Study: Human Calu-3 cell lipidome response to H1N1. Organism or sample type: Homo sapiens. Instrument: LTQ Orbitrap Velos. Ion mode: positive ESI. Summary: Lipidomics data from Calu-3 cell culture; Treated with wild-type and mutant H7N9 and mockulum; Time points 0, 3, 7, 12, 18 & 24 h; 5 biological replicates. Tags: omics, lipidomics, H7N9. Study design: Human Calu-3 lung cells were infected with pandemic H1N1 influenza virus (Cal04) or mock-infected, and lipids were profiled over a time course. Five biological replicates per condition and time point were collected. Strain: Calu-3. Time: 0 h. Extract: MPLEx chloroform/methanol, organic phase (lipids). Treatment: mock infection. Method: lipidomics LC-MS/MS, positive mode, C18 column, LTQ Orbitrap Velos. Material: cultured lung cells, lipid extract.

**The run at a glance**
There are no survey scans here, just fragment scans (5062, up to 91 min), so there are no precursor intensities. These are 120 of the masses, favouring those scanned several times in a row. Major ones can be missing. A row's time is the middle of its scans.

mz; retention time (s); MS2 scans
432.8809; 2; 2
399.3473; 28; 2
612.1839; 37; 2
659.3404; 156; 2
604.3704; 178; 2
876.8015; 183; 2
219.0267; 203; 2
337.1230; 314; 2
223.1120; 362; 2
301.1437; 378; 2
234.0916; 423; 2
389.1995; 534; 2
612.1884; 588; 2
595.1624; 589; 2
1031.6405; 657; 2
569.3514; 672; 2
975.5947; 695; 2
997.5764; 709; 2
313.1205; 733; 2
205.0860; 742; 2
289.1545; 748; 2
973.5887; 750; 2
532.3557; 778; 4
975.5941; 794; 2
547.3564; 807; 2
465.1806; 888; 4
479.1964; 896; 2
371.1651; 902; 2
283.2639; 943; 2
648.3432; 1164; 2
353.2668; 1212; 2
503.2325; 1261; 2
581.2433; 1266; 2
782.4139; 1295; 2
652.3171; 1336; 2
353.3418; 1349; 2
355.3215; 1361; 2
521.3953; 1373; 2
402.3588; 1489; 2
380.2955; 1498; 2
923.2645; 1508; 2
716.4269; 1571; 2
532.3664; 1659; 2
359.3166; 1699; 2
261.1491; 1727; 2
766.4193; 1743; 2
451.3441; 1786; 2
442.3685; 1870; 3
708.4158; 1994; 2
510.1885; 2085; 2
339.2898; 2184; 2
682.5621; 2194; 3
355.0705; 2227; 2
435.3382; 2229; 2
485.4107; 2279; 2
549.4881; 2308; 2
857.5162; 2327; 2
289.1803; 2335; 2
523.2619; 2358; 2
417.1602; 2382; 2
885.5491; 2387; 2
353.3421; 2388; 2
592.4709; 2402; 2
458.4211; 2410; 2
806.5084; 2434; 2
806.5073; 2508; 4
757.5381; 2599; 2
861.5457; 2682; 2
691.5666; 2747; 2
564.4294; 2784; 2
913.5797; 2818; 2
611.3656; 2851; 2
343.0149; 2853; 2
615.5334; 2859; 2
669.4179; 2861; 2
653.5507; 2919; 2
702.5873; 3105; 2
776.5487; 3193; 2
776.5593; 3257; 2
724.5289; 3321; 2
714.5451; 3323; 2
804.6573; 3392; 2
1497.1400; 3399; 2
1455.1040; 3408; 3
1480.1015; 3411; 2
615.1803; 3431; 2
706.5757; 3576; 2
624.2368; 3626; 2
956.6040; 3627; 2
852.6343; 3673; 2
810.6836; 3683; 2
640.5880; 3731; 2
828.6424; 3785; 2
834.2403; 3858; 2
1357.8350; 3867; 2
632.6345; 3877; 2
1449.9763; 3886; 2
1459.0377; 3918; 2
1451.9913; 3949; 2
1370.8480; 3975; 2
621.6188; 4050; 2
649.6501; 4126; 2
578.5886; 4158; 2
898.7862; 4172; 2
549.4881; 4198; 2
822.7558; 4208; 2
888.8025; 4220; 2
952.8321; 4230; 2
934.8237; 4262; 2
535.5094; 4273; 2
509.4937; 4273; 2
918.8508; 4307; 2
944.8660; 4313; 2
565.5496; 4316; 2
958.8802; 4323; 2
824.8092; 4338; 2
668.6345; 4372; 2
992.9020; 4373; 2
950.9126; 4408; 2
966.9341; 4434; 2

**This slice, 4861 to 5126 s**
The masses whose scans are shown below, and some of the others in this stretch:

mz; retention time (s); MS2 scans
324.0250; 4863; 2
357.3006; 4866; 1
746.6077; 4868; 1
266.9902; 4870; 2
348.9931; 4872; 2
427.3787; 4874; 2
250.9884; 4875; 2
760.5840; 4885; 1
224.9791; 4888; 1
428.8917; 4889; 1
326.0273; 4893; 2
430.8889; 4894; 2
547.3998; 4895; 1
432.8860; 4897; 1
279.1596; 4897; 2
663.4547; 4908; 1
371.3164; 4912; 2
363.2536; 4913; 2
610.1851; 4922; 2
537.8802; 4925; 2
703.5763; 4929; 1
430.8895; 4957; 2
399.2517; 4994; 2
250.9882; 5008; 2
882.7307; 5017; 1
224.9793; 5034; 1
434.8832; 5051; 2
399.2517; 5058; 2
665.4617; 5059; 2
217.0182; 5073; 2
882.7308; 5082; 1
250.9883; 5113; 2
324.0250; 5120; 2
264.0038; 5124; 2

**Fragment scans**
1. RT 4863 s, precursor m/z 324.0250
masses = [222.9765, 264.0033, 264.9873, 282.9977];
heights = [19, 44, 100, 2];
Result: Losses from the precursor: C2H4O2 to 264.0033. Ranked ion formulas (unconfirmed): C8H16KNO8P+ 0.45.

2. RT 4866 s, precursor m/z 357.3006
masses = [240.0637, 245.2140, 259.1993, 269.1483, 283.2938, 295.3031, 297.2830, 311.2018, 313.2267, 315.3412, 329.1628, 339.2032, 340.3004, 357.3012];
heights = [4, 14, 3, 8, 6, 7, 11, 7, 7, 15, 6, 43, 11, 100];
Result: The ion is C21H41O4+. A better scan would help confirm this.

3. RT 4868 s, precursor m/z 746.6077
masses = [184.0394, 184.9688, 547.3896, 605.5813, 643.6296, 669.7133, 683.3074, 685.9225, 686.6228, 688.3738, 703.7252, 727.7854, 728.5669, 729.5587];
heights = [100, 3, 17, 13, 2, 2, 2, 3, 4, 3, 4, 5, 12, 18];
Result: Best ion formula, uncertain: C42H85NO7P+.

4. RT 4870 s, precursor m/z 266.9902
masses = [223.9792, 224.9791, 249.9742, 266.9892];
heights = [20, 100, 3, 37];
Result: Reads as inorganic or metal-containing ion.

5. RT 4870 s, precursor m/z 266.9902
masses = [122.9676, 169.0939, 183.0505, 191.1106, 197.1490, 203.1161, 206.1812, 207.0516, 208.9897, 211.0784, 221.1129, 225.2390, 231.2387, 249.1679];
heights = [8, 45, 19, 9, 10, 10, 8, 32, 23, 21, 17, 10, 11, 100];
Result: Reads as inorganic or metal-containing ion. A better scan would help confirm this.

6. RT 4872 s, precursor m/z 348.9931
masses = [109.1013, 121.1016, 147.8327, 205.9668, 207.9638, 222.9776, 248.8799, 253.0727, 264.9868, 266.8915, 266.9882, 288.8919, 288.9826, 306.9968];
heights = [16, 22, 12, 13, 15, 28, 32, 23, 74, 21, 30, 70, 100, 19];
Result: Reads as inorganic or metal-containing ion. A better scan would help confirm this.

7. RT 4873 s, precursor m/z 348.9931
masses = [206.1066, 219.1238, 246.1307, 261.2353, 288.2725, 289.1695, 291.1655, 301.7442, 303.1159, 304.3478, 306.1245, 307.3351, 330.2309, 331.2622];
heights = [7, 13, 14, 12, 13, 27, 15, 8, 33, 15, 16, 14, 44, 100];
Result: Reads as inorganic or metal-containing ion. A better scan would help confirm this.

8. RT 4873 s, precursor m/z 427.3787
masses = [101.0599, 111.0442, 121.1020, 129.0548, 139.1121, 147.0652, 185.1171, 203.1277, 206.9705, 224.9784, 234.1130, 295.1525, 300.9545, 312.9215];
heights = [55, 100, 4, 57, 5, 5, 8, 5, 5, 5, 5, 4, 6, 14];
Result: Likely formula C26H50O4 ([M+H]+, ion C26H51O4+). Class: Fatty Acyls.
Peaks:
101.0599: C5H9O2+
111.0442: C6H7O2+
121.1020: C9H13+
129.0548: C6H9O3+
139.1121: C9H15O+
147.0652: C6H11O4+
185.1171: C10H17O3+
203.1277: C10H19O4+
Structure candidates for C26H50O4 [M+H]+, most likely first:
bis(8-methylnonyl) hexanedioate, CC(C)CCCCCCCOC(=O)CCCCC(=O)OCCCCCCCC(C)C 0.21
didecyl hexanedioate, CCCCCCCCCCOC(=O)CCCCC(=O)OCCCCCCCCCC 0.08
bis(5-methyl-2-propan-2-ylhexyl) hexanedioate, CC(C)CCC(COC(=O)CCCCC(=O)OCC(CCC(C)C)C(C)C)C(C)C 0.03
other 0.68

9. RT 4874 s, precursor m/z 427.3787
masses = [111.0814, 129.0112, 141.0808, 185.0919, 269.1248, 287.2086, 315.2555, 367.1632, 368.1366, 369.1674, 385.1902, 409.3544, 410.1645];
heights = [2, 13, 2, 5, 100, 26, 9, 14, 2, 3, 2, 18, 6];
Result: The ion is C26H51O4+. A better scan would help confirm this. Much of the strong signal is not assigned to this ion.

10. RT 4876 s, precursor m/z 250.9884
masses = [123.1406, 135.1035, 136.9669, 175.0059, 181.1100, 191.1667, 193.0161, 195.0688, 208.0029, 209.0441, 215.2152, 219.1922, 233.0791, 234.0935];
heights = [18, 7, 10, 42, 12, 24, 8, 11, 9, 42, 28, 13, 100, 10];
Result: Reads as inorganic or metal-containing ion. A better scan would help confirm this.

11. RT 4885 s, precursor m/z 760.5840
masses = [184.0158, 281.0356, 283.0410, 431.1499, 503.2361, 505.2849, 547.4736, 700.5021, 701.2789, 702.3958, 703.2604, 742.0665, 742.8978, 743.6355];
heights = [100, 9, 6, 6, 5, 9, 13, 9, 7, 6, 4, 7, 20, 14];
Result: A weak lead: PC 34:1, C42H82NO8P, [M+H]+.
Peaks:
184.0158: C7H7NO3P+
547.4736: C35H63O4+

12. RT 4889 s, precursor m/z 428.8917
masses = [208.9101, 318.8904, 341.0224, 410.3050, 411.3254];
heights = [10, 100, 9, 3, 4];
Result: The ion is C9H16Cl6O4P+. A better scan would help confirm this.

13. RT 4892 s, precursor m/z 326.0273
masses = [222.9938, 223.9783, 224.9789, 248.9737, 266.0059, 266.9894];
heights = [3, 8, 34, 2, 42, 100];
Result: Reads as inorganic or metal-containing ion. A better scan would help confirm this.

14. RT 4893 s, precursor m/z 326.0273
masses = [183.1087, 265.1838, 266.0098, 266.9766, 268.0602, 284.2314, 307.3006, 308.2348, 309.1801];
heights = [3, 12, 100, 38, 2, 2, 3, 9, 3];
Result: Reads as inorganic or metal-containing ion. A better scan would help confirm this.

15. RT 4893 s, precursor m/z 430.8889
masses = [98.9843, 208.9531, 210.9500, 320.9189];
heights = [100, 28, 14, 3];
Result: Reads as inorganic or metal-containing ion.

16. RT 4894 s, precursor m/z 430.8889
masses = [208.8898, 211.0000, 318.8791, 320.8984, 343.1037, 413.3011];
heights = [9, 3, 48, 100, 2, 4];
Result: Reads as inorganic or metal-containing ion. A better scan would help confirm this.

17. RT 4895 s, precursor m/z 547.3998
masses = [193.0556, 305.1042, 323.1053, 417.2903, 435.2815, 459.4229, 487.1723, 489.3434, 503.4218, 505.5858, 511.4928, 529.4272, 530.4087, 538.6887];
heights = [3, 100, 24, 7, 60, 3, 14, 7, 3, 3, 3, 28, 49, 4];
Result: The ion is C33H55O6+. A better scan would help confirm this. Much of the strong signal is not assigned to this ion.

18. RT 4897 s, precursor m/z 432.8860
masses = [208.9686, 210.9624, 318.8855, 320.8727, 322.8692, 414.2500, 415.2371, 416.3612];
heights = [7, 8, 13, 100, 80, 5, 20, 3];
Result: Reads as inorganic or metal-containing ion. A better scan would help confirm this.

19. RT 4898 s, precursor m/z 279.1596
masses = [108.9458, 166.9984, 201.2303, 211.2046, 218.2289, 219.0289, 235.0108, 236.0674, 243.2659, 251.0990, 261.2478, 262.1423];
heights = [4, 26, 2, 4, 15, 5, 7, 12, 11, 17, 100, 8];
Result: The ion is C16H23O4+. A better scan would help confirm this. Much of the strong signal is not assigned to this ion.

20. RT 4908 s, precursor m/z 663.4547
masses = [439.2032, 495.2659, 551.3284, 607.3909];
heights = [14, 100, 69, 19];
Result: Likely Tris(2,4-di-tert-butylphenyl)phosphate, CC(C)(C)c1ccc(OP(=O)(Oc2ccc(C(C)(C)C)cc2C(C)(C)C)Oc2ccc(C(C)(C)C)cc2C(C)(C)C)c(C(C)(C)C)c1 (C42H63O4P, [M+H]+). Class: Organic phosphoric acids and derivatives.
Peaks:
439.2032: C26H32O4P+
495.2659: C30H40O4P+
551.3284: C34H48O4P+
607.3909: C38H56O4P+
Structure candidates for C42H63O4P [M+H]+, most likely first:
Tris(2,4-di-tert-butylphenyl)phosphate, CC(C)(C)c1ccc(OP(=O)(Oc2ccc(C(C)(C)C)cc2C(C)(C)C)Oc2ccc(C(C)(C)C)cc2C(C)(C)C)c(C(C)(C)C)c1 0.80
tris(3,5-ditert-butylphenyl) phosphate, CC(C)(C)c1cc(OP(=O)(Oc2cc(C(C)(C)C)cc(C(C)(C)C)c2)Oc2cc(C(C)(C)C)cc(C(C)(C)C)c2)cc(C(C)(C)C)c1 0.04
other 0.16

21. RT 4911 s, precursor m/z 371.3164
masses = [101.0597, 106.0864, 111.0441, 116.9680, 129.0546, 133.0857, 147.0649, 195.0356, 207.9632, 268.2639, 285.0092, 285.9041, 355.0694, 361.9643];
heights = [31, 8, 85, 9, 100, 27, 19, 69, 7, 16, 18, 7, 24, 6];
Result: [M+H]+ of C22H42O4; best candidate, uncertain: Di(2-ethylhexyl) adipate, CCCCC(CC)COC(=O)CCCCC(=O)OCC(CC)CCCC. Class: Fatty Acyls.
Peaks:
101.0597: C5H9O2+
111.0441: C6H7O2+
129.0546: C6H9O3+
147.0649: C6H11O4+
Structure candidates for C22H42O4 [M+H]+, most likely first:
Di(2-ethylhexyl) adipate, CCCCC(CC)COC(=O)CCCCC(=O)OCC(CC)CCCC 0.66
Dioctyl adipate, CCCCCCCCOC(=O)CCCCC(=O)OCCCCCCCC 0.08
6-hexadecoxy-6-oxohexanoic acid, CCCCCCCCCCCCCCCCOC(=O)CCCCC(=O)O 0.03
other 0.23

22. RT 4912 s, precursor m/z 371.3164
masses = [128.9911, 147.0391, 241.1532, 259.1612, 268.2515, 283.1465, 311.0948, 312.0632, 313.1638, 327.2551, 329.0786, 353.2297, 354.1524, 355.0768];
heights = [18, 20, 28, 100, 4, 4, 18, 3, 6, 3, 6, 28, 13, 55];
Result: The ion is C22H43O4+. A better scan would help confirm this. Much of the strong signal is not assigned to this ion.

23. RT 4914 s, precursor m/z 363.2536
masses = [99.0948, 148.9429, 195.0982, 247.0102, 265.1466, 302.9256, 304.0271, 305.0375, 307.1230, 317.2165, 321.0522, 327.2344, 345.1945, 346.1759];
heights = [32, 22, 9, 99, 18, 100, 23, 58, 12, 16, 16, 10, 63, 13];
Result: Best ion formula, uncertain: C22H35O4+. A better scan would help confirm this. Much of the strong signal is not assigned to this ion.

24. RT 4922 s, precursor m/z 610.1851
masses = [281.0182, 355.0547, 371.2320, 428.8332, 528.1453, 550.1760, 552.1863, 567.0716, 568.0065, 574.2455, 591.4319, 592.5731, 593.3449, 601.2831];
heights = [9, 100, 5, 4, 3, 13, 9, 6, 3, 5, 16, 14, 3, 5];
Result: Reads as siloxane background ion. A better scan would help confirm this.

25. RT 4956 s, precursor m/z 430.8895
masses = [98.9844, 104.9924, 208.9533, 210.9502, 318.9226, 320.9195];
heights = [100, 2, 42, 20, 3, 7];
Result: Reads as inorganic or metal-containing ion.

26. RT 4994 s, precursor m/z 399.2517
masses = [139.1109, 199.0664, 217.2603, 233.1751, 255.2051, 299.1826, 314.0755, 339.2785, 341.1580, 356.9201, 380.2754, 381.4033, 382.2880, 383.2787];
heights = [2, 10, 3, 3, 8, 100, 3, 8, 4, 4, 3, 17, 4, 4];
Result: Best ion formula, uncertain: C18H40O7P+. A better scan would help confirm this.

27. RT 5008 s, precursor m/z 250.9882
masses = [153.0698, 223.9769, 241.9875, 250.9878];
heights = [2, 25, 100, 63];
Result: Reads as inorganic or metal-containing ion.

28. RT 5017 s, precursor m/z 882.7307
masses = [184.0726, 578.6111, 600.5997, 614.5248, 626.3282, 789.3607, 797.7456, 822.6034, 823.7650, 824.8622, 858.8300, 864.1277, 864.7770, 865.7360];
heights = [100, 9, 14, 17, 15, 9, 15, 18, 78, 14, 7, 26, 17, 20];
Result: Lipid: PC O-44:3 (C52H100NO7P, [M+H]+). Only the total of carbons and double bonds is known.
Peaks:
184.0726: C5H15NO4P+
614.5248: C36H73NO4P+

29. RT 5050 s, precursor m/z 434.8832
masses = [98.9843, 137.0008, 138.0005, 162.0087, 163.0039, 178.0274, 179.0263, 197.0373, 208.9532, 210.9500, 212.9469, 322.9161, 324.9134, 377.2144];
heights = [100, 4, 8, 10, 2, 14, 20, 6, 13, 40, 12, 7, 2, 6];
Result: Reads as inorganic or metal-containing ion.

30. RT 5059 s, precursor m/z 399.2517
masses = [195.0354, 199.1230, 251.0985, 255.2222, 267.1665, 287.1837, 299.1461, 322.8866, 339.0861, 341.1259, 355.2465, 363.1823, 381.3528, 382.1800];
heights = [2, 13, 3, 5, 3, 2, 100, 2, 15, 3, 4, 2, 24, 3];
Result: Best ion formula, uncertain: C18H40O7P+. A better scan would help confirm this. Much of the strong signal is not assigned to this ion.

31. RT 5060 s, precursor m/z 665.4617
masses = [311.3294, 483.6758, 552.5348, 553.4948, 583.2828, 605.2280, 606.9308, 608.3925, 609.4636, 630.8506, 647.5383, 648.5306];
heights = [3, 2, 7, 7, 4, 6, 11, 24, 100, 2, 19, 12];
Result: Best ion formula, uncertain: C42H64O4P+. What was isolated is the M+2 isotope of that ion.

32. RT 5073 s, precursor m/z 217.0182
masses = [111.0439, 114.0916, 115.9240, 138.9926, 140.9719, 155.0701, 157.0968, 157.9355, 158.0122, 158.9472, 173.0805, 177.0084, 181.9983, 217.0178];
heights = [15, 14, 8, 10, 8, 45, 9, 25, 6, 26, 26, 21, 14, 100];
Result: No annotation.

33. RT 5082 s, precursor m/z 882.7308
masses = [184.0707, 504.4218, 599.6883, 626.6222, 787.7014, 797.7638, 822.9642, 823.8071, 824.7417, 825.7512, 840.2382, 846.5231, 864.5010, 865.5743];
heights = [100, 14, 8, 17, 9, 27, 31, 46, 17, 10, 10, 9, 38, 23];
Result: Best ion formula, uncertain: C52H101NO7P+.

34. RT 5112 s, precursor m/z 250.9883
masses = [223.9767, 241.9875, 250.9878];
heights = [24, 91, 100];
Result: Reads as inorganic or metal-containing ion.

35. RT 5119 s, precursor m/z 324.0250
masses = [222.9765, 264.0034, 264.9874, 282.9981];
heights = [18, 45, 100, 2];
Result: Losses from the precursor: C2H4O2 to 264.0034. Ranked ion formulas (unconfirmed): C8H16KNO8P+ 0.45.

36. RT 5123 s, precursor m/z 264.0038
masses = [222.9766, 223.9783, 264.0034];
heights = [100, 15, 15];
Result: Reads as inorganic or metal-containing ion.

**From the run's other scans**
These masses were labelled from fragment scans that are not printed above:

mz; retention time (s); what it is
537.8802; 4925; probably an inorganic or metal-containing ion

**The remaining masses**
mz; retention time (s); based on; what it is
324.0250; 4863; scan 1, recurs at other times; unknown (perhaps background, or a peak's tail)
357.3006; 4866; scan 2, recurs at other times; probably C21H41O4+ (perhaps background, or a peak's tail)
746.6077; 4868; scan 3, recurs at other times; tentatively C42H85NO7P+ (perhaps background, or a peak's tail)
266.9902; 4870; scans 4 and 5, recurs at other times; probably an inorganic or metal-containing ion (perhaps background, or a peak's tail)
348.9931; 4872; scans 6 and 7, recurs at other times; probably an inorganic or metal-containing ion (perhaps background, or a peak's tail)
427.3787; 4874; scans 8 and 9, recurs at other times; probably C26H50O4 [M+H]+ (perhaps background, or a peak's tail)
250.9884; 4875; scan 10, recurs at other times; probably an inorganic or metal-containing ion (perhaps background, or a peak's tail)
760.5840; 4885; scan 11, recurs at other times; tentatively PC 34:1, C42H82NO8P [M+H]+ (perhaps background, or a peak's tail)
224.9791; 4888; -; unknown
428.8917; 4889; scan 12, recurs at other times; probably C9H16Cl6O4P+ (perhaps background, or a peak's tail)
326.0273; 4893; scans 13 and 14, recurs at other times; probably an inorganic or metal-containing ion (perhaps background, or a peak's tail)
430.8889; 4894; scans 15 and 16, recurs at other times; probably an inorganic or metal-containing ion (perhaps background, or a peak's tail)
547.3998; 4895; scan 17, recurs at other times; probably C33H55O6+ (the spectrum may be mixed) (perhaps background, or a peak's tail)
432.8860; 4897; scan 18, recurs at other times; probably an inorganic or metal-containing ion (perhaps background, or a peak's tail)
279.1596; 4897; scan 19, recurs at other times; probably C16H23O4+ (the spectrum may be mixed) (perhaps background, or a peak's tail)
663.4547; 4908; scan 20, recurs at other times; likely Tris(2,4-di-tert-butylphenyl)phosphate, C42H63O4P [M+H]+, usually a lab contaminant (perhaps background, or a peak's tail)
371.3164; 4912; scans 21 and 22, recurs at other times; tentatively Di(2-ethylhexyl) adipate, C22H42O4 [M+H]+, usually a lab contaminant (perhaps background, or a peak's tail)
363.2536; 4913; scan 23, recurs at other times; tentatively C22H35O4+ (the spectrum may be mixed) (perhaps background, or a peak's tail)
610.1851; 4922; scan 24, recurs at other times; probably a siloxane background ion (perhaps background, or a peak's tail)
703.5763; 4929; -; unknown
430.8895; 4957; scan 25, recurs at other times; probably an inorganic or metal-containing ion (perhaps background, or a peak's tail)
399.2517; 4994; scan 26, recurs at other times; tentatively C18H40O7P+ (perhaps background, or a peak's tail)
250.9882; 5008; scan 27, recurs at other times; probably an inorganic or metal-containing ion (perhaps background, or a peak's tail)
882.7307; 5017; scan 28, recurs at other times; PC O-44:3, C52H100NO7P [M+H]+ (perhaps background, or a peak's tail)
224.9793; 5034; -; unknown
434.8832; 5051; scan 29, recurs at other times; probably an inorganic or metal-containing ion (perhaps background, or a peak's tail)
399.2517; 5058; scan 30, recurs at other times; tentatively C18H40O7P+ (the spectrum may be mixed) (perhaps background, or a peak's tail)
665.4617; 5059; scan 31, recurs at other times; perhaps an isotope peak of C42H64O4P+ (perhaps background, or a peak's tail)
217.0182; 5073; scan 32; unknown
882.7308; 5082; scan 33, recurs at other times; tentatively C52H101NO7P+ (perhaps background, or a peak's tail)
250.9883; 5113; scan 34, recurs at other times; probably an inorganic or metal-containing ion (perhaps background, or a peak's tail)
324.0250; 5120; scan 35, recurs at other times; unknown (perhaps background, or a peak's tail)
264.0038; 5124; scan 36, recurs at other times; probably an inorganic or metal-containing ion (perhaps background, or a peak's tail)